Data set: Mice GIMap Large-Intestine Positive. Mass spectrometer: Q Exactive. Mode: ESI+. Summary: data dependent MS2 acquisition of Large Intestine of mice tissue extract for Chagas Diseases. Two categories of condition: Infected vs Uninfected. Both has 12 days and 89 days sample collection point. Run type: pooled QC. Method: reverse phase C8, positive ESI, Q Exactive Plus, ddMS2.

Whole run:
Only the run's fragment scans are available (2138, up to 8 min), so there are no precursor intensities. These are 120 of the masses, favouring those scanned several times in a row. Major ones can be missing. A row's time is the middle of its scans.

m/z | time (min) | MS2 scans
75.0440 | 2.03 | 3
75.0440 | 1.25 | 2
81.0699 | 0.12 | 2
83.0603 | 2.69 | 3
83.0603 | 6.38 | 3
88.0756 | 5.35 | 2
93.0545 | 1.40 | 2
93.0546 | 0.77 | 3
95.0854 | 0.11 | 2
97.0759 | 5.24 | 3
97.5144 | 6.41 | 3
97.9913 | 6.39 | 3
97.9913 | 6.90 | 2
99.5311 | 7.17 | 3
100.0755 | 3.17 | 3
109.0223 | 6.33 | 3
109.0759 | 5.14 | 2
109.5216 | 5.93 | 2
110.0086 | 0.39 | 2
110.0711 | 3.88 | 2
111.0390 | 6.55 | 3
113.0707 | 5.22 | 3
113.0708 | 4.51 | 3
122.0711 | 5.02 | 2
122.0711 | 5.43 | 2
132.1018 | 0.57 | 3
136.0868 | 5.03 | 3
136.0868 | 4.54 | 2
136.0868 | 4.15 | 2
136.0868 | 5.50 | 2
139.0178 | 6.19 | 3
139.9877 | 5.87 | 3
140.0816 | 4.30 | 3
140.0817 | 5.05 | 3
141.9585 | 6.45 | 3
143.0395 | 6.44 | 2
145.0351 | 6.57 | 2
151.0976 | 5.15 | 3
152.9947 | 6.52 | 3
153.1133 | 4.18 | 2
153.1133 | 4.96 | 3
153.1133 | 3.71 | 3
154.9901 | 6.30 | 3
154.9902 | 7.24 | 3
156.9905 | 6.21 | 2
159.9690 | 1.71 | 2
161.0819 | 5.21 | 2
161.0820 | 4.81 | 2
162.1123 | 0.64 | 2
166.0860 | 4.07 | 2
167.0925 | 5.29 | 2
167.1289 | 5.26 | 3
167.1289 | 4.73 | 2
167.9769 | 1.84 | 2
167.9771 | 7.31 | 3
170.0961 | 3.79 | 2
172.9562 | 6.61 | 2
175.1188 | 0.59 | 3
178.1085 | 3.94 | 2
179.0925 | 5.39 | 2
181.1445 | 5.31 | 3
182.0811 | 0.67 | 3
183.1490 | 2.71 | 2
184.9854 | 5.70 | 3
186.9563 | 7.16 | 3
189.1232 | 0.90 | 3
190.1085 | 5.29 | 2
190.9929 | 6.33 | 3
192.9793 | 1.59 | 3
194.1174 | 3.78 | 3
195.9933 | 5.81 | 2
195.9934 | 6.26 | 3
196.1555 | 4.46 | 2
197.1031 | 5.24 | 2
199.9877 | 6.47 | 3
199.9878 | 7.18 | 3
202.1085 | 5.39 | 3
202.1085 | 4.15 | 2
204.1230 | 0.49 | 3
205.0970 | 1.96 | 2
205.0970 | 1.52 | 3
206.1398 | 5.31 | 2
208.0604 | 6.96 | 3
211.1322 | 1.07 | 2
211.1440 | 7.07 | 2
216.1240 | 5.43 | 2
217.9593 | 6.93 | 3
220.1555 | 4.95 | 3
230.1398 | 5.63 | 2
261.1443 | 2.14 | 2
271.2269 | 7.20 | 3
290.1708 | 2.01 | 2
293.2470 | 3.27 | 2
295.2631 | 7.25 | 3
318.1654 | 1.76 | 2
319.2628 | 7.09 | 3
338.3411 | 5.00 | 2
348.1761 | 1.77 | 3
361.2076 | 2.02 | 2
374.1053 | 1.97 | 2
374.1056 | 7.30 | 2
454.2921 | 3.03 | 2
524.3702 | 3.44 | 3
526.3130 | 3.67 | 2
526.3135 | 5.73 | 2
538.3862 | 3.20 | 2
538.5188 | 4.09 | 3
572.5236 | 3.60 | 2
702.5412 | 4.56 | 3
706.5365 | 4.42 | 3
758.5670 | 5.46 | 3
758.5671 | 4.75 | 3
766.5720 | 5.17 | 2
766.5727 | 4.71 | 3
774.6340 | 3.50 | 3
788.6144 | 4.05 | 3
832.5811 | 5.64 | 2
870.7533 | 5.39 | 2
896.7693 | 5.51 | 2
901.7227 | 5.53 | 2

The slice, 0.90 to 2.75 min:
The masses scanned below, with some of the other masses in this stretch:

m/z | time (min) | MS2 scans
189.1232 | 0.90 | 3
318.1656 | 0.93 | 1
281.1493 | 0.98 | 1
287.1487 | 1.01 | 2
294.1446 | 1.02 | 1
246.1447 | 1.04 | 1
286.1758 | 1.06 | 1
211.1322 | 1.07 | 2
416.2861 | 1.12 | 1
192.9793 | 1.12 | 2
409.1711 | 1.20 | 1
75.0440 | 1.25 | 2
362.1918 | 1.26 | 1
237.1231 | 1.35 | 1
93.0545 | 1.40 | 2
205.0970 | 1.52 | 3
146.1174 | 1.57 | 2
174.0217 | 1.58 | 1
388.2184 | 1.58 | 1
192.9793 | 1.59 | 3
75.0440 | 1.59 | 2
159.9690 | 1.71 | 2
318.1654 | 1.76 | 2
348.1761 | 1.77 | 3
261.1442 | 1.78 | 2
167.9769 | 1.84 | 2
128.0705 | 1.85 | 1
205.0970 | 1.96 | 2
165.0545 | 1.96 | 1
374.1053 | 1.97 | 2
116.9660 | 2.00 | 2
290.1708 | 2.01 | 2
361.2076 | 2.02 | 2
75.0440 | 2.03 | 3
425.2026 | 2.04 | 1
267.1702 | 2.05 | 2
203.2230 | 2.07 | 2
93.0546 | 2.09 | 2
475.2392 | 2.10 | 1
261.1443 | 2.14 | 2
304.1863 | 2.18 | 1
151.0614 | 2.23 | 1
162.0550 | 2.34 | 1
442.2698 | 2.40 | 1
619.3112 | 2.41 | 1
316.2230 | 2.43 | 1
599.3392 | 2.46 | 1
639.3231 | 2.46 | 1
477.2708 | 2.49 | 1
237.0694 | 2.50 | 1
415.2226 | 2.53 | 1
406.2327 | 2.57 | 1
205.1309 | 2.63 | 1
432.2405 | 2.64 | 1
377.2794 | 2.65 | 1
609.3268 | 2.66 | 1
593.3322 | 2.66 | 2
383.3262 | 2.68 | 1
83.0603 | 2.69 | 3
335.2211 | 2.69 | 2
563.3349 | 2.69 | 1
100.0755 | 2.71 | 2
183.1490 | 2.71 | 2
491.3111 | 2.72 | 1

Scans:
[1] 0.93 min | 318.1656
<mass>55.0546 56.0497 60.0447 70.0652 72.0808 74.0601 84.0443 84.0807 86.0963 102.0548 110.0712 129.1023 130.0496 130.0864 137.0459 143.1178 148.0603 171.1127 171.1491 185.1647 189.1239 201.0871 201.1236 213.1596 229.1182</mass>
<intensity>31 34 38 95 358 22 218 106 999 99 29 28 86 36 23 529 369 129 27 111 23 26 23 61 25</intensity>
[M+H]+ of C13H23N3O6; a weak lead is Leu-Gly-Glu, CC(C)CC(N)C(=O)NCC(=O)NC(CCC(=O)O)C(=O)O or something close to it. (p = 0.51).
Assigned peaks:
- m/z 70.0652 C4H8N+
- m/z 72.0808 C4H10N+
- m/z 84.0443 C4H6NO+
- m/z 84.0807 C5H10N+
- m/z 86.0963 C5H12N+
- m/z 102.0548 C4H8NO2+
- m/z 130.0496 C5H8NO3+ (C8H16N2O3 lost)
- m/z 143.1178 C7H15N2O+ (C6H9NO5 lost)
- m/z 148.0603 C5H10NO4+ (C8H14N2O2 lost)
- m/z 171.1127 C8H15N2O2+ (C5H9NO4 lost)
- m/z 185.1647 C10H21N2O+ (C3H3NO5 lost)
- m/z 213.1596 C11H21N2O2+ (C2H3NO4 lost)

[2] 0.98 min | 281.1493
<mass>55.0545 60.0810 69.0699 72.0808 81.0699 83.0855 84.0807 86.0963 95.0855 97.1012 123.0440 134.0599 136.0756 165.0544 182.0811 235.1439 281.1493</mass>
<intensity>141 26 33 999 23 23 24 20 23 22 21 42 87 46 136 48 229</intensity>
C14H20N2O4, seen as [M+H]+. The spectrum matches Val-Tyr, CC(C)C(N)C(=O)NC(Cc1ccc(O)cc1)C(=O)O (MSI level 2).
Assigned peaks:
- m/z 55.0545 C4H7+
- m/z 72.0808 C4H10N+ valine immonium
- m/z 123.0440 C7H7O2+ (C7H14N2O2 lost)
- m/z 136.0756 C8H10NO+ tyrosine immonium
- m/z 165.0544 C9H9O3+ from *C(Cc1ccc(O)cc1)C(=O)O
- m/z 182.0811 C9H12NO3+ from *NC(Cc1ccc(O)cc1)C(=O)O
- m/z 235.1439 C13H19N2O2+ (CH2O2 lost)
- m/z 281.1493 C14H21N2O4+ precursor

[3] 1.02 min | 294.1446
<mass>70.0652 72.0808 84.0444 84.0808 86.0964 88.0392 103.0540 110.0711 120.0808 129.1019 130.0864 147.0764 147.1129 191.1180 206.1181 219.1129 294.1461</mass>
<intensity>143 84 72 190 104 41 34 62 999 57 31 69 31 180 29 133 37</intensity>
C14H20N3O4+; most likely C14H19N3O4 as [M+H]+. No structure assigned. (p = 0.96).
Assigned peaks:
- m/z 70.0652 C4H8N+
- m/z 72.0808 C4H10N+
- m/z 84.0444 C4H6NO+
- m/z 84.0808 C5H10N+
- m/z 86.0964 C5H12N+
- m/z 88.0392 C3H6NO2+
- m/z 110.0711 C5H8N3+ (C9H12O4 lost)
- m/z 120.0808 C8H10N+ (C6H10N2O4 lost)
- m/z 129.1019 C6H13N2O+ (C8H7NO3 lost)
- m/z 147.0764 C5H11N2O3+ (C9H9NO lost)
- m/z 191.1180 C11H15N2O+ (C3H5NO3 lost)
- m/z 219.1129 C12H15N2O2+ (C2H5NO2 lost)
- m/z 294.1461 C14H20N3O4+ precursor
Chance of each structure for C14H19N3O4 [M+H]+:
- 58% Phe-Ala-Gly, CC(NC(=O)C(N)Cc1ccccc1)C(=O)NCC(=O)O
- 42% other

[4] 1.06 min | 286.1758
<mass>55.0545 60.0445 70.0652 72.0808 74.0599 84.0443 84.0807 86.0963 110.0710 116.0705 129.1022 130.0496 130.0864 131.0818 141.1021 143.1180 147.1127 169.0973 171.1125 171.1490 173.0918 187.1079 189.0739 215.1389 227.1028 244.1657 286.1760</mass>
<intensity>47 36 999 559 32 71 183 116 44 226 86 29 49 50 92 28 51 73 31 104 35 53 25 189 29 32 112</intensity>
C13H24N3O4+; most likely C13H23N3O4 as [M+H]+. No structure assigned. (p = 0.99).
Assigned peaks:
- m/z 55.0545 C4H7+
- m/z 70.0652 C4H8N+
- m/z 72.0808 C4H10N+
- m/z 84.0443 C4H6NO+
- m/z 84.0807 C5H10N+
- m/z 86.0963 C5H12N+
- m/z 110.0710 C5H8N3+ (C8H16O4 lost)
- m/z 116.0705 C5H10NO2+ (C8H14N2O2 lost)
- m/z 129.1022 C6H13N2O+ (C7H11NO3 lost)
- m/z 130.0864 C6H12NO2+ (C7H12N2O2 lost)
- m/z 131.0818 C5H11N2O2+ (C8H13NO2 lost)
- m/z 141.1021 C7H13N2O+ (C6H11NO3 lost)
- m/z 147.1127 C6H15N2O2+ (C7H9NO2 lost)
- m/z 169.0973 C8H13N2O2+ (C5H11NO2 lost)
- m/z 171.1490 C9H19N2O+ (C4H5NO3 lost)
- m/z 187.1079 C8H15N2O3+ (C5H9NO lost)
- m/z 215.1389 C10H19N2O3+ (C3H5NO lost)
- m/z 286.1760 C13H24N3O4+ precursor

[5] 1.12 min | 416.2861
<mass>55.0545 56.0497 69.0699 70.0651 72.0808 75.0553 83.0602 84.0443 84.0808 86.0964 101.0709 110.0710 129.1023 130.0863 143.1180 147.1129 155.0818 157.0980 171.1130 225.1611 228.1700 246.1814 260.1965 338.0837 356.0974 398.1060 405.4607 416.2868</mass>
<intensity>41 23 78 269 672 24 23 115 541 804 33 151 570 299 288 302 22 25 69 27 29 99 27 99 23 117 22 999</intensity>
C19H38N5O5+; most likely C19H37N5O5 as [M+H]+. No structure assigned. (p = 0.98).
Assigned peaks:
- m/z 55.0545 C4H7+
- m/z 69.0699 C5H9+
- m/z 70.0651 C4H8N+
- m/z 72.0808 C4H10N+
- m/z 84.0443 C4H6NO+
- m/z 84.0808 C5H10N+
- m/z 86.0964 C5H12N+
- m/z 101.0709 C4H9N2O+
- m/z 110.0710 C5H8N3+
- m/z 129.1023 C6H13N2O+
- m/z 130.0863 C6H12NO2+
- m/z 143.1180 C7H15N2O+
- m/z 147.1129 C6H15N2O2+
- m/z 171.1130 C8H15N2O2+
- m/z 246.1814 C11H24N3O3+ (C8H14N2O2 lost)
- m/z 416.2868 C19H38N5O5+ precursor

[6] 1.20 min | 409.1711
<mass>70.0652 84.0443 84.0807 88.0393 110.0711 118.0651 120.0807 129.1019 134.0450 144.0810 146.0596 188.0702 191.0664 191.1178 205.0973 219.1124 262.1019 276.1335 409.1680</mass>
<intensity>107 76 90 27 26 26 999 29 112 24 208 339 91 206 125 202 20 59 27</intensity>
C18H25N4O7+; most likely C18H24N4O7 as [M+H]+. No structure assigned. (p = 0.99). Class: Polypeptides.
Assigned peaks:
- m/z 70.0652 C4H8N+
- m/z 84.0443 C4H6NO+
- m/z 84.0807 C5H10N+
- m/z 120.0807 C8H10N+
- m/z 134.0450 C4H8NO4+
- m/z 146.0596 C9H8NO+
- m/z 188.0702 C11H10NO2+
- m/z 191.0664 C6H11N2O5+
- m/z 191.1178 C11H15N2O+
- m/z 205.0973 C11H13N2O2+
- m/z 219.1124 C12H15N2O2+ (C6H10N2O5 lost)
- m/z 276.1335 C14H18N3O3+ (C4H7NO4 lost)
- m/z 409.1680 C18H25N4O7+ precursor
Chance of each structure for C18H24N4O7 [M+H]+:
- 22% CC(NC(=O)C(N)Cc1ccccc1)C(=O)NCC(=O)NC(CC(=O)O)C(=O)O (in silico)
- 78% other

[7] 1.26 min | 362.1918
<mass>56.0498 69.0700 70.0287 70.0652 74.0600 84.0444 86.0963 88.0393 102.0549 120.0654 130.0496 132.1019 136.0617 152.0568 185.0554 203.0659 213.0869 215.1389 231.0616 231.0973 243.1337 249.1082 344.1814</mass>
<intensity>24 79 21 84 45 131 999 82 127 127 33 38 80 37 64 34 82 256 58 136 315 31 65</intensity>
C15H28N3O7+; most likely C15H27N3O7 as [M+H]+. No structure assigned. (p = 0.98).
Assigned peaks:
- m/z 69.0700 C5H9+
- m/z 70.0652 C4H8N+
- m/z 74.0600 C3H8NO+
- m/z 84.0444 C4H6NO+
- m/z 86.0963 C5H12N+
- m/z 88.0393 C3H6NO2+
- m/z 102.0549 C4H8NO2+
- m/z 120.0654 C4H10NO3+
- m/z 185.0554 C7H9N2O4+ (C8H19NO3 lost)
- m/z 213.0869 C9H13N2O4+ (C6H15NO3 lost)
- m/z 215.1389 C10H19N2O3+ (C5H9NO4 lost)
- m/z 231.0616 C8H11N2O6+ (C7H17NO lost)
- m/z 231.0973 C9H15N2O5+ (C6H13NO2 lost)
- m/z 243.1337 C11H19N2O4+ (C4H9NO3 lost)
- m/z 344.1814 C15H26N3O6+ (H2O lost)
Chance of each structure for C15H27N3O7 [M+H]+:
- 23% Ile-Glu-Thr, CCC(C)C(N)C(=O)NC(CCC(=O)O)C(=O)NC(C(=O)O)C(C)O
- 5% Leu-Glu-Thr, CC(C)CC(N)C(=O)NC(CCC(=O)O)C(=O)NC(C(=O)O)C(C)O
- 72% other

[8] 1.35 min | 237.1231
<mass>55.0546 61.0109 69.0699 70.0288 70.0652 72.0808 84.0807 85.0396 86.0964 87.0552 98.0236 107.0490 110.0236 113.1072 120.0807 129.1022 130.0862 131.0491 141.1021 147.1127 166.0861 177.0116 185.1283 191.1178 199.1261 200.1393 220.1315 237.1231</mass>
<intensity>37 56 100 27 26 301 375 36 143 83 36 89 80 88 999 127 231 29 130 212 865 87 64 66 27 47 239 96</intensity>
C12H17N2O3+; most likely C12H16N2O3 as [M+H]+. No structure assigned. (p = 0.94).
Assigned peaks:
- m/z 69.0699 C5H9+ (C7H8N2O3 lost)
- m/z 72.0808 C4H10N+ (C8H7NO3 lost)
- m/z 84.0807 C5H10N+ (C7H7NO3 lost)
- m/z 86.0964 C5H12N+ (C7H5NO3 lost)
- m/z 87.0552 C3H7N2O+ (C9H10O2 lost)
- m/z 107.0490 C7H7O+ (C5H10N2O2 lost)
- m/z 110.0236 C5H4NO2+ (C7H13NO lost)
- m/z 113.1072 C6H13N2+ (C6H4O3 lost)
- m/z 120.0807 C8H10N+ (C4H7NO3 lost)
- m/z 129.1022 C6H13N2O+ (C6H4O2 lost)
- m/z 130.0862 C6H12NO2+ (C6H5NO lost)
- m/z 141.1021 C7H13N2O+ (C5H4O2 lost)
- m/z 166.0861 C9H12NO2+ (C3H5NO lost)
- m/z 191.1178 C11H15N2O+ (CH2O2 lost)
- m/z 237.1231 C12H17N2O3+ precursor
Chance of each structure for C12H16N2O3 [M+H]+:
- 26% Ala-phe, CC(N)C(=O)NC(Cc1ccccc1)C(=O)O
- 5% beta-Ala-Phe, NCCC(=O)NC(Cc1ccccc1)C(=O)O
- 3% 2-[[2-(methylamino)acetyl]amino]-3-phenylpropanoic acid, CNCC(=O)NC(Cc1ccccc1)C(=O)O (in silico)
- 66% other

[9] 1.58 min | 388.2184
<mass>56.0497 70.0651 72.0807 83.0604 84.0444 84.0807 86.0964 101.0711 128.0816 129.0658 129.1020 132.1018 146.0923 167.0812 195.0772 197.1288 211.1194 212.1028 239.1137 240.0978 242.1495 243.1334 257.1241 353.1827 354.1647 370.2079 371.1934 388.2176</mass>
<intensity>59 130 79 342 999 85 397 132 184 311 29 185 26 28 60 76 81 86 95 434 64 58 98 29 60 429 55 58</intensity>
C16H30N5O6+; most likely C16H29N5O6 as [M+H]+. No structure assigned. (p = 0.98).
Assigned peaks:
- m/z 56.0497 C3H6N+
- m/z 70.0651 C4H8N+
- m/z 72.0807 C4H10N+
- m/z 83.0604 C4H7N2+
- m/z 84.0444 C4H6NO+
- m/z 84.0807 C5H10N+
- m/z 86.0964 C5H12N+
- m/z 101.0711 C4H9N2O+
- m/z 128.0816 C5H10N3O+
- m/z 129.0658 C5H9N2O2+
- m/z 132.1018 C6H14NO2+
- m/z 195.0772 C9H11N2O3+ (C7H19N3O3 lost)
- m/z 197.1288 C10H17N2O2+ (C6H13N3O4 lost)
- m/z 211.1194 C9H15N4O2+ (C7H15NO4 lost)
- m/z 212.1028 C9H14N3O3+ (C7H16N2O3 lost)
- m/z 239.1137 C10H15N4O3+ (C6H15NO3 lost)
- m/z 240.0978 C10H14N3O4+ (C6H16N2O2 lost)
- m/z 242.1495 C11H20N3O3+ (C5H10N2O3 lost)
- m/z 243.1334 C11H19N2O4+ (C5H11N3O2 lost)
- m/z 257.1241 C10H17N4O4+ (C6H13NO2 lost)
- m/z 370.2079 C16H28N5O5+ (H2O lost)
- m/z 371.1934 C16H27N4O6+ (NH3 lost)
- m/z 388.2176 C16H30N5O6+ precursor
Chance of each structure for C16H29N5O6 [M+H]+:
- 28% Gln-Gln-Leu, CC(C)CC(NC(=O)C(CCC(N)=O)NC(=O)C(N)CCC(N)=O)C(=O)O
- 15% Gln-Gln-Ile, CCC(C)C(NC(=O)C(CCC(N)=O)NC(=O)C(N)CCC(N)=O)C(=O)O
- 57% other

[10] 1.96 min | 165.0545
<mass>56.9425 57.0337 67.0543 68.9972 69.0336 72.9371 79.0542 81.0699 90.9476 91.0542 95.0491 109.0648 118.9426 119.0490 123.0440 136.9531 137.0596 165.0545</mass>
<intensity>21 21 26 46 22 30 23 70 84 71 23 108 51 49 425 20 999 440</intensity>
Ion formula C9H9O3+; adduct and structure open. (p = 1.00).
Assigned peaks:
- m/z 68.9972 C3HO2+ (C6H8O lost)
- m/z 81.0699 C6H9+ (C3O3 lost)
- m/z 91.0542 C7H7+ (C2H2O3 lost)
- m/z 109.0648 C7H9O+ (C2O2 lost)
- m/z 119.0490 C8H7O+ (CH2O2 lost)
- m/z 123.0440 C7H7O2+ (C2H2O lost)
- m/z 137.0596 C8H9O2+ (CO lost)
- m/z 165.0545 C9H9O3+ precursor

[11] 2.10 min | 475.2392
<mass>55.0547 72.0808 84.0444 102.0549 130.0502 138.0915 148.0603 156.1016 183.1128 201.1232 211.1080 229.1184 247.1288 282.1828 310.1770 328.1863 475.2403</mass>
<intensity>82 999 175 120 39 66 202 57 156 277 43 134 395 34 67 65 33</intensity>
C20H35N4O9+; most likely C20H34N4O9 as [M+H]+. No structure assigned. (p = 1.00). Class: Polypeptides.
Assigned peaks:
- m/z 55.0547 C4H7+
- m/z 72.0808 C4H10N+
- m/z 84.0444 C4H6NO+
- m/z 102.0549 C4H8NO2+
- m/z 138.0915 C8H12NO+
- m/z 148.0603 C5H10NO4+
- m/z 156.1016 C8H14NO2+
- m/z 183.1128 C9H15N2O2+
- m/z 201.1232 C9H17N2O3+
- m/z 211.1080 C10H15N2O3+
- m/z 229.1184 C10H17N2O4+
- m/z 247.1288 C10H19N2O5+
- m/z 328.1863 C15H26N3O5+ (C5H9NO4 lost)
- m/z 475.2403 C20H35N4O9+ precursor
Chance of each structure for C20H34N4O9 [M+H]+:
- 20% CC(C)C(NC(=O)C(N)CCC(=O)O)C(=O)NC(C(=O)NC(CCC(=O)O)C(=O)O)C(C)C (in silico)
- 80% other

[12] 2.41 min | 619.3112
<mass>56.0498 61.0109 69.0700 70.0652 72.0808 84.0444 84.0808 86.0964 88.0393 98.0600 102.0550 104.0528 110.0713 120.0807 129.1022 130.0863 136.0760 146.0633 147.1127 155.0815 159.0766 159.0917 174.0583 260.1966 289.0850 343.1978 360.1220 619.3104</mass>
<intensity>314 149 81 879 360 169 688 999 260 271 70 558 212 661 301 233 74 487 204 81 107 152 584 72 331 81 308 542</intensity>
C26H47N6O9S+; most likely C26H46N6O9S as [M+H]+. No structure assigned. (p = 0.96).
Assigned peaks:
- m/z 56.0498 C3H6N+
- m/z 61.0109 C2H5S+
- m/z 69.0700 C5H9+
- m/z 70.0652 C4H8N+
- m/z 72.0808 C4H10N+
- m/z 84.0444 C4H6NO+
- m/z 84.0808 C5H10N+
- m/z 86.0964 C5H12N+
- m/z 88.0393 C3H6NO2+
- m/z 98.0600 C5H8NO+
- m/z 102.0550 C4H8NO2+
- m/z 104.0528 C4H10NS+
- m/z 110.0713 C5H8N3+
- m/z 120.0807 C8H10N+
- m/z 129.1022 C6H13N2O+
- m/z 130.0863 C6H12NO2+
- m/z 136.0760 C8H10NO+
- m/z 146.0633 C6H12NOS+
- m/z 147.1127 C6H15N2O2+
- m/z 155.0815 C7H11N2O2+
- m/z 159.0766 C6H11N2O3+
- m/z 159.0917 C10H11N2+
- m/z 174.0583 C7H12NO2S+
- m/z 260.1966 C12H26N3O3+
- m/z 343.1978 C15H27N4O5+
- m/z 360.1220 C14H22N3O6S+
- m/z 619.3104 C26H47N6O9S+ precursor
Chance of each structure for C26H46N6O9S [M+H]+:
- 15% CCC(C)C(NC(=O)C(C)NC(=O)C(CC(=O)O)NC(=O)C(CCSC)NC(C)=O)C(=O)NC(CCCCN)C(=O)O (in silico)
- 85% other

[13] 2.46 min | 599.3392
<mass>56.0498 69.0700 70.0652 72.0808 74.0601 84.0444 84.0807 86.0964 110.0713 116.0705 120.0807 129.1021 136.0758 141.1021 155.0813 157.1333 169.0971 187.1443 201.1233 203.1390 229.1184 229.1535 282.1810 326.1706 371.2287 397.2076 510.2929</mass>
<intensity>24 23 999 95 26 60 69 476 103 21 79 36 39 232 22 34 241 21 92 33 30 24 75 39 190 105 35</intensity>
C27H47N6O9+; most likely C27H46N6O9 as [M+H]+. No structure assigned. (p = 0.97).
Assigned peaks:
- m/z 70.0652 C4H8N+
- m/z 72.0808 C4H10N+
- m/z 84.0444 C4H6NO+
- m/z 84.0807 C5H10N+
- m/z 86.0964 C5H12N+
- m/z 110.0713 C5H8N3+
- m/z 120.0807 C8H10N+
- m/z 141.1021 C7H13N2O+
- m/z 169.0971 C8H13N2O2+
- m/z 201.1233 C9H17N2O3+
- m/z 282.1810 C14H24N3O3+
- m/z 371.2287 C17H31N4O5+
- m/z 397.2076 C18H29N4O6+

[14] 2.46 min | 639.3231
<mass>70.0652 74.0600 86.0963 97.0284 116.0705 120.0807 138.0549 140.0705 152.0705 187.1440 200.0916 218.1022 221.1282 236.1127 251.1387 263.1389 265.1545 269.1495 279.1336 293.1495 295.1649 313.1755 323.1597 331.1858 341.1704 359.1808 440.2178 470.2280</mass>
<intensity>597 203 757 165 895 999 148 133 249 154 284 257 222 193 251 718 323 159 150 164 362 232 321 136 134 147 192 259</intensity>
C30H47N4O11+; most likely C30H46N4O11 as [M+H]+. No structure assigned. (p = 0.96).
Assigned peaks:
- m/z 70.0652 C4H8N+
- m/z 74.0600 C3H8NO+
- m/z 86.0963 C5H12N+
- m/z 97.0284 C5H5O2+
- m/z 116.0705 C5H10NO2+
- m/z 120.0807 C8H10N+
- m/z 138.0549 C7H8NO2+
- m/z 140.0705 C7H10NO2+
- m/z 152.0705 C8H10NO2+
- m/z 187.1440 C9H19N2O2+
- m/z 200.0916 C9H14NO4+
- m/z 218.1022 C9H16NO5+
- m/z 221.1282 C12H17N2O2+
- m/z 236.1127 C9H18NO6+
- m/z 251.1387 C13H19N2O3+
- m/z 263.1389 C14H19N2O3+
- m/z 265.1545 C14H21N2O3+
- m/z 269.1495 C13H21N2O4+
- m/z 279.1336 C14H19N2O4+
- m/z 293.1495 C15H21N2O4+
- m/z 295.1649 C15H23N2O4+
- m/z 313.1755 C15H25N2O5+
- m/z 323.1597 C16H23N2O5+
- m/z 331.1858 C15H27N2O6+
- m/z 341.1704 C16H25N2O6+
- m/z 359.1808 C16H27N2O7+
- m/z 440.2178 C26H32O6+•
- m/z 470.2280 C27H34O7+•
Chance of each structure for C30H46N4O11 [M+H]+:
- 22% CCC(C)C(NC(=O)C(NCC(=O)C(O)C(O)C(O)CO)C(C)O)C(=O)NC(Cc1ccccc1)C(=O)N1CCCC1C(=O)O (in silico)
- 78% other

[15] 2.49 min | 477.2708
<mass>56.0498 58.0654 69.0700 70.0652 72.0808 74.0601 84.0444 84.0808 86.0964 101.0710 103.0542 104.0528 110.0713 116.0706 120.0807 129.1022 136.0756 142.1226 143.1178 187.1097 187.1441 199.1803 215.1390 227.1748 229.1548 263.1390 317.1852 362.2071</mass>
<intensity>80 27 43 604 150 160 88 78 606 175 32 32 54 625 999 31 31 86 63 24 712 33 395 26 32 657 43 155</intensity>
C24H37N4O6+; most likely C24H36N4O6 as [M+H]+. No structure assigned. (p = 0.99).
Assigned peaks:
- m/z 56.0498 C3H6N+
- m/z 69.0700 C5H9+
- m/z 70.0652 C4H8N+
- m/z 72.0808 C4H10N+
- m/z 74.0601 C3H8NO+
- m/z 84.0444 C4H6NO+
- m/z 84.0808 C5H10N+
- m/z 86.0964 C5H12N+
- m/z 101.0710 C4H9N2O+
- m/z 110.0713 C5H8N3+
- m/z 116.0706 C5H10NO2+
- m/z 120.0807 C8H10N+
- m/z 142.1226 C8H16NO+
- m/z 143.1178 C7H15N2O+
- m/z 187.1441 C9H19N2O2+
- m/z 215.1390 C10H19N2O3+
- m/z 263.1390 C14H19N2O3+
- m/z 317.1852 C18H25N2O3+ (C6H12N2O3 lost)
- m/z 362.2071 C19H28N3O4+ (C5H9NO2 lost)
Chance of each structure for C24H36N4O6 [M+H]+:
- 19% CCC(C)C(NC(=O)C(N)C(C)O)C(=O)NC(Cc1ccccc1)C(=O)N1CCCC1C(=O)O (in silico)
- 3% CC(C)CC(NC(=O)C(N)C(C)O)C(=O)NC(Cc1ccccc1)C(=O)N1CCCC1C(=O)O (in silico)
- 78% other

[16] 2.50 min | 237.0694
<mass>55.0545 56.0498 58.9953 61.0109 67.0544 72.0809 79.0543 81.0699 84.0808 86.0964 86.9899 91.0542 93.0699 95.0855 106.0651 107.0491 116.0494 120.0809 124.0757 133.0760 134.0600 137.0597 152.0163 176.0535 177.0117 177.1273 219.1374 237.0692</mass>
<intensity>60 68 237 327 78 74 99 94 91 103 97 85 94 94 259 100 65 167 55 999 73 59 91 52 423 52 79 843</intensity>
Ion formula C11H13N2O2S+; adduct and structure open. (p = 0.93).
Assigned peaks:
- m/z 55.0545 C4H7+ (C7H6N2O2S lost)
- m/z 56.0498 C3H6N+ (C8H7NO2S lost)
- m/z 58.9953 C2H3S+ (C9H10N2O2 lost)
- m/z 61.0109 C2H5S+ (C9H8N2O2 lost)
- m/z 67.0544 C5H7+ (C6H6N2O2S lost)
- m/z 79.0543 C6H7+ (C5H6N2O2S lost)
- m/z 81.0699 C6H9+ (C5H4N2O2S lost)
- m/z 84.0808 C5H10N+ (C6H3NO2S lost)
- m/z 86.9899 C3H3OS+ (C8H10N2O lost)
- m/z 91.0542 C7H7+ (C4H6N2O2S lost)
- m/z 93.0699 C7H9+ (C4H4N2O2S lost)
- m/z 95.0855 C7H11+ (C4H2N2O2S lost)
- m/z 106.0651 C7H8N+ (C4H5NO2S lost)
- m/z 107.0491 C7H7O+ (C4H6N2OS lost)
- m/z 116.0494 C8H6N+ (C3H7NO2S lost)
- m/z 120.0809 C8H10N+ (C3H3NO2S lost)
- m/z 124.0757 C7H10NO+ (C4H3NOS lost)
- m/z 133.0760 C8H9N2+ (C3H4O2S lost)
- m/z 134.0600 C8H8NO+ (C3H5NOS lost)
- m/z 137.0597 C8H9O2+ (C3H4N2S lost)
- m/z 152.0163 C7H6NOS+ (C4H7NO lost)
- m/z 176.0535 C10H10NS+ (CH3NO2 lost)
- m/z 177.0117 C8H5N2OS+ (C3H8O lost)
- m/z 237.0692 C11H13N2O2S+ precursor

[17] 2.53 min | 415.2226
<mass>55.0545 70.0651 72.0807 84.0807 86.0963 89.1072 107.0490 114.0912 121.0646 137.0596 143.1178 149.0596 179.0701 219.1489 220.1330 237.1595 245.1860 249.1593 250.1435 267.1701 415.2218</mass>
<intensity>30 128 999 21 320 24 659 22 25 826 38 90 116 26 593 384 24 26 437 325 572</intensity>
C23H31N2O5+; most likely C23H30N2O5 as [M+H]+. No structure assigned. (p = 0.98).
Assigned peaks:
- m/z 70.0651 C4H8N+
- m/z 72.0807 C4H10N+
- m/z 86.0963 C5H12N+
- m/z 107.0490 C7H7O+
- m/z 137.0596 C8H9O2+
- m/z 149.0596 C9H9O2+
- m/z 179.0701 C10H11O3+
- m/z 220.1330 C13H18NO2+ (C10H13NO3 lost)
- m/z 237.1595 C13H21N2O2+ (C10H10O3 lost)
- m/z 250.1435 C14H20NO3+ (C9H11NO2 lost)
- m/z 267.1701 C14H23N2O3+ (C9H8O2 lost)
- m/z 415.2218 C23H31N2O5+ precursor
Chance of each structure for C23H30N2O5 [M+H]+:
- 21% COc1cc(CCC(=O)NCCCCNC(=O)CCc2ccc(O)cc2)ccc1O (in silico)
- 79% other

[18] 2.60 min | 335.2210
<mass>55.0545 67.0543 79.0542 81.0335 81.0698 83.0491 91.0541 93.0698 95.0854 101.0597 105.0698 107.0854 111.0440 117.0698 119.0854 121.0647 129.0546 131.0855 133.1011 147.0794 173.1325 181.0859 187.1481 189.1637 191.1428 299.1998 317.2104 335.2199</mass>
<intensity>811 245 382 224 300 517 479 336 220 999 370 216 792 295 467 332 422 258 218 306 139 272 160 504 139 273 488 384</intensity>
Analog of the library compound (CCC=CCC(O)C=CC1C(O)CC2OC(=CCCCC(=O)O)CC21); mass difference -15.9949, -O. Formula C20H30O4, [M+H]+. The scaffold is a hypothesis.
Assigned peaks:
- m/z 55.0545 C4H7+
- m/z 67.0543 C5H7+
- m/z 79.0542 C6H7+
- m/z 81.0698 C6H9+
- m/z 83.0491 C5H7O+
- m/z 91.0541 C7H7+
- m/z 93.0698 C7H9+
- m/z 95.0854 C7H11+
- m/z 101.0597 C5H9O2+
- m/z 105.0698 C8H9+
- m/z 107.0854 C8H11+
- m/z 111.0440 C6H7O2+
- m/z 117.0698 C9H9+
- m/z 119.0854 C9H11+
- m/z 121.0647 C8H9O+
- m/z 129.0546 C6H9O3+
- m/z 131.0855 C10H11+
- m/z 147.0794 C10H11O+ (C10H20O3 lost)
- m/z 181.0859 C10H13O3+ (C10H18O lost)
- m/z 187.1481 C14H19+ (C6H12O4 lost)
- m/z 299.1998 C20H27O2+ (2 H2O lost)
- m/z 317.2104 C20H29O3+ (H2O lost)
- m/z 335.2199 C20H31O4+ precursor

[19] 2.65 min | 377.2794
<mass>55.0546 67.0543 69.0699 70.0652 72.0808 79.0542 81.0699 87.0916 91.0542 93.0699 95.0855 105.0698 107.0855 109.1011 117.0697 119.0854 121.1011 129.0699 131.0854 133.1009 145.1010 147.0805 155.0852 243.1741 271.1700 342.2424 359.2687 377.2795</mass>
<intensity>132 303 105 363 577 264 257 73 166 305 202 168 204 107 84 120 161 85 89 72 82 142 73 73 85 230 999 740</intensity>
Ion formula C22H37N2O3+; adduct and structure open. (p = 0.99).
Assigned peaks:
- m/z 55.0546 C4H7+
- m/z 67.0543 C5H7+
- m/z 69.0699 C5H9+
- m/z 70.0652 C4H8N+
- m/z 72.0808 C4H10N+
- m/z 79.0542 C6H7+
- m/z 81.0699 C6H9+
- m/z 87.0916 C4H11N2+
- m/z 91.0542 C7H7+
- m/z 93.0699 C7H9+
- m/z 95.0855 C7H11+
- m/z 105.0698 C8H9+
- m/z 107.0855 C8H11+
- m/z 109.1011 C8H13+
- m/z 117.0697 C9H9+
- m/z 119.0854 C9H11+
- m/z 121.1011 C9H13+
- m/z 129.0699 C10H9+
- m/z 131.0854 C10H11+
- m/z 133.1009 C10H13+
- m/z 145.1010 C11H13+
- m/z 147.0805 C10H11O+
- m/z 155.0852 C12H11+
- m/z 243.1741 C17H23O+ (C5H14N2O2 lost)
- m/z 342.2424 C22H32NO2+ (H2O + NH3 lost)
- m/z 359.2687 C22H35N2O2+ (H2O lost)
- m/z 377.2795 C22H37N2O3+ precursor

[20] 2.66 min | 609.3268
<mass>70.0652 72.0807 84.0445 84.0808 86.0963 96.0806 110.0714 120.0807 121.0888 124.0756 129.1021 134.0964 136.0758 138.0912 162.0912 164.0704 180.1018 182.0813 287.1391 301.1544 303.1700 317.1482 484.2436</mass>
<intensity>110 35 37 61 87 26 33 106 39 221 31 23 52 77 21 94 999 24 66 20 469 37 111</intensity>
C33H45N4O7+; most likely C33H44N4O7 as [M+H]+. No structure assigned. (p = 0.94). Class: Tetrapyrroles and derivatives.
Assigned peaks:
- m/z 70.0652 C4H8N+
- m/z 84.0808 C5H10N+
- m/z 86.0963 C5H12N+
- m/z 120.0807 C8H10N+
- m/z 124.0756 C7H10NO+
- m/z 136.0758 C8H10NO+
- m/z 138.0912 C8H12NO+
- m/z 164.0704 C9H10NO2+
- m/z 180.1018 C10H14NO2+
- m/z 287.1391 C16H19N2O3+
- m/z 303.1700 C17H23N2O3+
- m/z 484.2436 C26H34N3O6+ (C7H11NO lost)

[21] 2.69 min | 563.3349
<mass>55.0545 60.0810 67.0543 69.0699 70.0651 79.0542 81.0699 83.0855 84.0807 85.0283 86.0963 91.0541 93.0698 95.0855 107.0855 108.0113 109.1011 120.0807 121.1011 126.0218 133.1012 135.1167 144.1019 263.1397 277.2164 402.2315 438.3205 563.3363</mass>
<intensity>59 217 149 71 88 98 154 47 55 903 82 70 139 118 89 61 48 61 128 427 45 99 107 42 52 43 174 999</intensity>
C27H51N2O8S+; most likely C27H50N2O8S as [M+H]+. No structure assigned. (p = 0.92).
Assigned peaks:
- m/z 55.0545 C4H7+
- m/z 60.0810 C3H10N+
- m/z 67.0543 C5H7+
- m/z 69.0699 C5H9+
- m/z 70.0651 C4H8N+
- m/z 79.0542 C6H7+
- m/z 81.0699 C6H9+
- m/z 83.0855 C6H11+
- m/z 84.0807 C5H10N+
- m/z 85.0283 C4H5O2+
- m/z 86.0963 C5H12N+
- m/z 91.0541 C7H7+
- m/z 93.0698 C7H9+
- m/z 95.0855 C7H11+
- m/z 107.0855 C8H11+
- m/z 108.0113 C2H6NO2S+
- m/z 109.1011 C8H13+
- m/z 120.0807 C8H10N+
- m/z 121.1011 C9H13+
- m/z 126.0218 C2H8NO3S+
- m/z 133.1012 C10H13+
- m/z 135.1167 C10H15+
- m/z 144.1019 C7H14NO2+
- m/z 263.1397 C14H19N2O3+
- m/z 277.2164 C18H29O2+
- m/z 402.2315 C20H36NO5S+ (C7H15NO3 lost)
- m/z 438.3205 C25H44NO5+ (C2H7NO3S lost)
- m/z 563.3363 C27H51N2O8S+ precursor
Chance of each structure for C27H50N2O8S [M+H]+:
- 19% C[N+](C)(C)CC(CC(=O)[O-])OC(=O)CCCCCCCC=CCCCCCCCC(=O)NCCS(=O)(=O)O (in silico)
- 81% other

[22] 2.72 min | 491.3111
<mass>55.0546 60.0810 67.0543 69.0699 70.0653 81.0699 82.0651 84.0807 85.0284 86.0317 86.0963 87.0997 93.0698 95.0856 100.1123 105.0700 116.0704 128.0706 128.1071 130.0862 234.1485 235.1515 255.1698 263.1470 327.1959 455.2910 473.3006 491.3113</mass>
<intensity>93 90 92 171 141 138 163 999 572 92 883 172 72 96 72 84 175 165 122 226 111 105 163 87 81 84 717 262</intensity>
Ion formula C27H43N2O6+; adduct and structure open. (p = 0.97).
Assigned peaks:
- m/z 55.0546 C4H7+
- m/z 60.0810 C3H10N+
- m/z 67.0543 C5H7+
- m/z 69.0699 C5H9+
- m/z 70.0653 C4H8N+
- m/z 81.0699 C6H9+
- m/z 82.0651 C5H8N+
- m/z 84.0807 C5H10N+
- m/z 85.0284 C4H5O2+
- m/z 86.0963 C5H12N+
- m/z 93.0698 C7H9+
- m/z 95.0856 C7H11+
- m/z 100.1123 C6H14N+
- m/z 105.0700 C8H9+
- m/z 116.0704 C5H10NO2+
- m/z 128.0706 C6H10NO2+
- m/z 128.1071 C7H14NO+
- m/z 130.0862 C6H12NO2+
- m/z 234.1485 C14H20NO2+
- m/z 255.1698 C13H23N2O3+
- m/z 327.1959 C21H27O3+ (C6H16N2O3 lost)
- m/z 455.2910 C27H39N2O4+ (2 H2O lost)
- m/z 473.3006 C27H41N2O5+ (H2O lost)
- m/z 491.3113 C27H43N2O6+ precursor

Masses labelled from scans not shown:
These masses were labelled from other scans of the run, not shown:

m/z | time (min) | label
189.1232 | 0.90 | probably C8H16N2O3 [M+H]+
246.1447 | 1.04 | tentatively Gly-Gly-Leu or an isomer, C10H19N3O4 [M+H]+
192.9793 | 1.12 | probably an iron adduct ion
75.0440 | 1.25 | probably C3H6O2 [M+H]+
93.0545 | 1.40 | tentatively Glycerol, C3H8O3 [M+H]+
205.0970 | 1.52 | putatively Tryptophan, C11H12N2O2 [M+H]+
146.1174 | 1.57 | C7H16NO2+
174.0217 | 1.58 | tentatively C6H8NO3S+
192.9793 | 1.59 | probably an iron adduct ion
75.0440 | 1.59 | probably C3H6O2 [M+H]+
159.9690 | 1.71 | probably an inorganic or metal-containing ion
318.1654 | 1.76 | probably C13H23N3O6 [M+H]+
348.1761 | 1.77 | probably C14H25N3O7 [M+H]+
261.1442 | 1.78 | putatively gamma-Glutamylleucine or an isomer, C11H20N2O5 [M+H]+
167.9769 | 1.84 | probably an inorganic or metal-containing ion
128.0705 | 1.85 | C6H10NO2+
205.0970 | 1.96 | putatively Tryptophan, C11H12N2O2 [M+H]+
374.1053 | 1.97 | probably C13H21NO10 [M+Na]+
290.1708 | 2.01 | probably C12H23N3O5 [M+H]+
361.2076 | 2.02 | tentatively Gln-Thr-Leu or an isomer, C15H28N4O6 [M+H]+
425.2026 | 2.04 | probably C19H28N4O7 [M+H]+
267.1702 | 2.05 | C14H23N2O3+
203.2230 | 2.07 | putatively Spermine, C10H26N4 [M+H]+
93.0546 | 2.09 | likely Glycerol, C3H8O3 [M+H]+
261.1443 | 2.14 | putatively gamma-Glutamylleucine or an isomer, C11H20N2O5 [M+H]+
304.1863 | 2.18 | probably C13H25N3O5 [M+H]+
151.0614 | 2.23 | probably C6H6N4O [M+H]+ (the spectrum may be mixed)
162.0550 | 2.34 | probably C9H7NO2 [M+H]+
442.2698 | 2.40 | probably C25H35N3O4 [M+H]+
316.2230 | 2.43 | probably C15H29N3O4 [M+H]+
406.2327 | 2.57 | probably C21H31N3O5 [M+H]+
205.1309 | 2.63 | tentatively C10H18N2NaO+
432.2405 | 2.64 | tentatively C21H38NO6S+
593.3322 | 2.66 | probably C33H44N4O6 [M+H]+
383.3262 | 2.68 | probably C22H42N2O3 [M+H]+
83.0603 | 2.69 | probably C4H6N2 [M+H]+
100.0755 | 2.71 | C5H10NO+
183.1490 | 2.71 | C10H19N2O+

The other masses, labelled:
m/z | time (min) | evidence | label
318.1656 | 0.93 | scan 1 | tentatively Leu-Gly-Glu or an isomer, C13H23N3O6 [M+H]+
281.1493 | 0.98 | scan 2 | putatively Val-Tyr, C14H20N2O4 [M+H]+
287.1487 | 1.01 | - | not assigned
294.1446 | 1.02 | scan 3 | probably C14H19N3O4 [M+H]+
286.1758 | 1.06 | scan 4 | probably C13H23N3O4 [M+H]+
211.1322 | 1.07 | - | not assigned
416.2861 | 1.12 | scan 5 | probably C19H37N5O5 [M+H]+
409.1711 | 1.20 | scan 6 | probably C18H24N4O7 [M+H]+
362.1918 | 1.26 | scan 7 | probably C15H27N3O7 [M+H]+
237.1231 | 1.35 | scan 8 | probably C12H16N2O3 [M+H]+
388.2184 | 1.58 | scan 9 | probably C16H29N5O6 [M+H]+
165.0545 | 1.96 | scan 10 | C9H9O3+
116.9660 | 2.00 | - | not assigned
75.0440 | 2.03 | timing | probably [M+H-H2O]+ of the molecule that gives 93.0546 (likely Glycerol)
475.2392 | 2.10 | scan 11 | probably C20H34N4O9 [M+H]+
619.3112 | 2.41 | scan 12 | probably C26H46N6O9S [M+H]+
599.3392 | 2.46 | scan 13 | probably C27H46N6O9 [M+H]+
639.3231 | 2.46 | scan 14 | probably C30H46N4O11 [M+H]+
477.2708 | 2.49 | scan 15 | probably C24H36N4O6 [M+H]+
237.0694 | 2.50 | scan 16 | C11H13N2O2S+
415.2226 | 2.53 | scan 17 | probably C23H30N2O5 [M+H]+
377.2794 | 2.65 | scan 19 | C22H37N2O3+
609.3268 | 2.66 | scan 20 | probably C33H44N4O7 [M+H]+
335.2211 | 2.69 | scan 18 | probably C20H30O4 [M+H]+
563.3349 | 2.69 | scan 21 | probably C27H50N2O8S [M+H]+
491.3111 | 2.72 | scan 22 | C27H43N2O6+

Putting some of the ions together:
- At 2.09 min, 2 masses probably come from one molecule, likely Glycerol (C3H8O3): 93.0546 [M+H]+ and 75.0440 [M+H-H2O]+.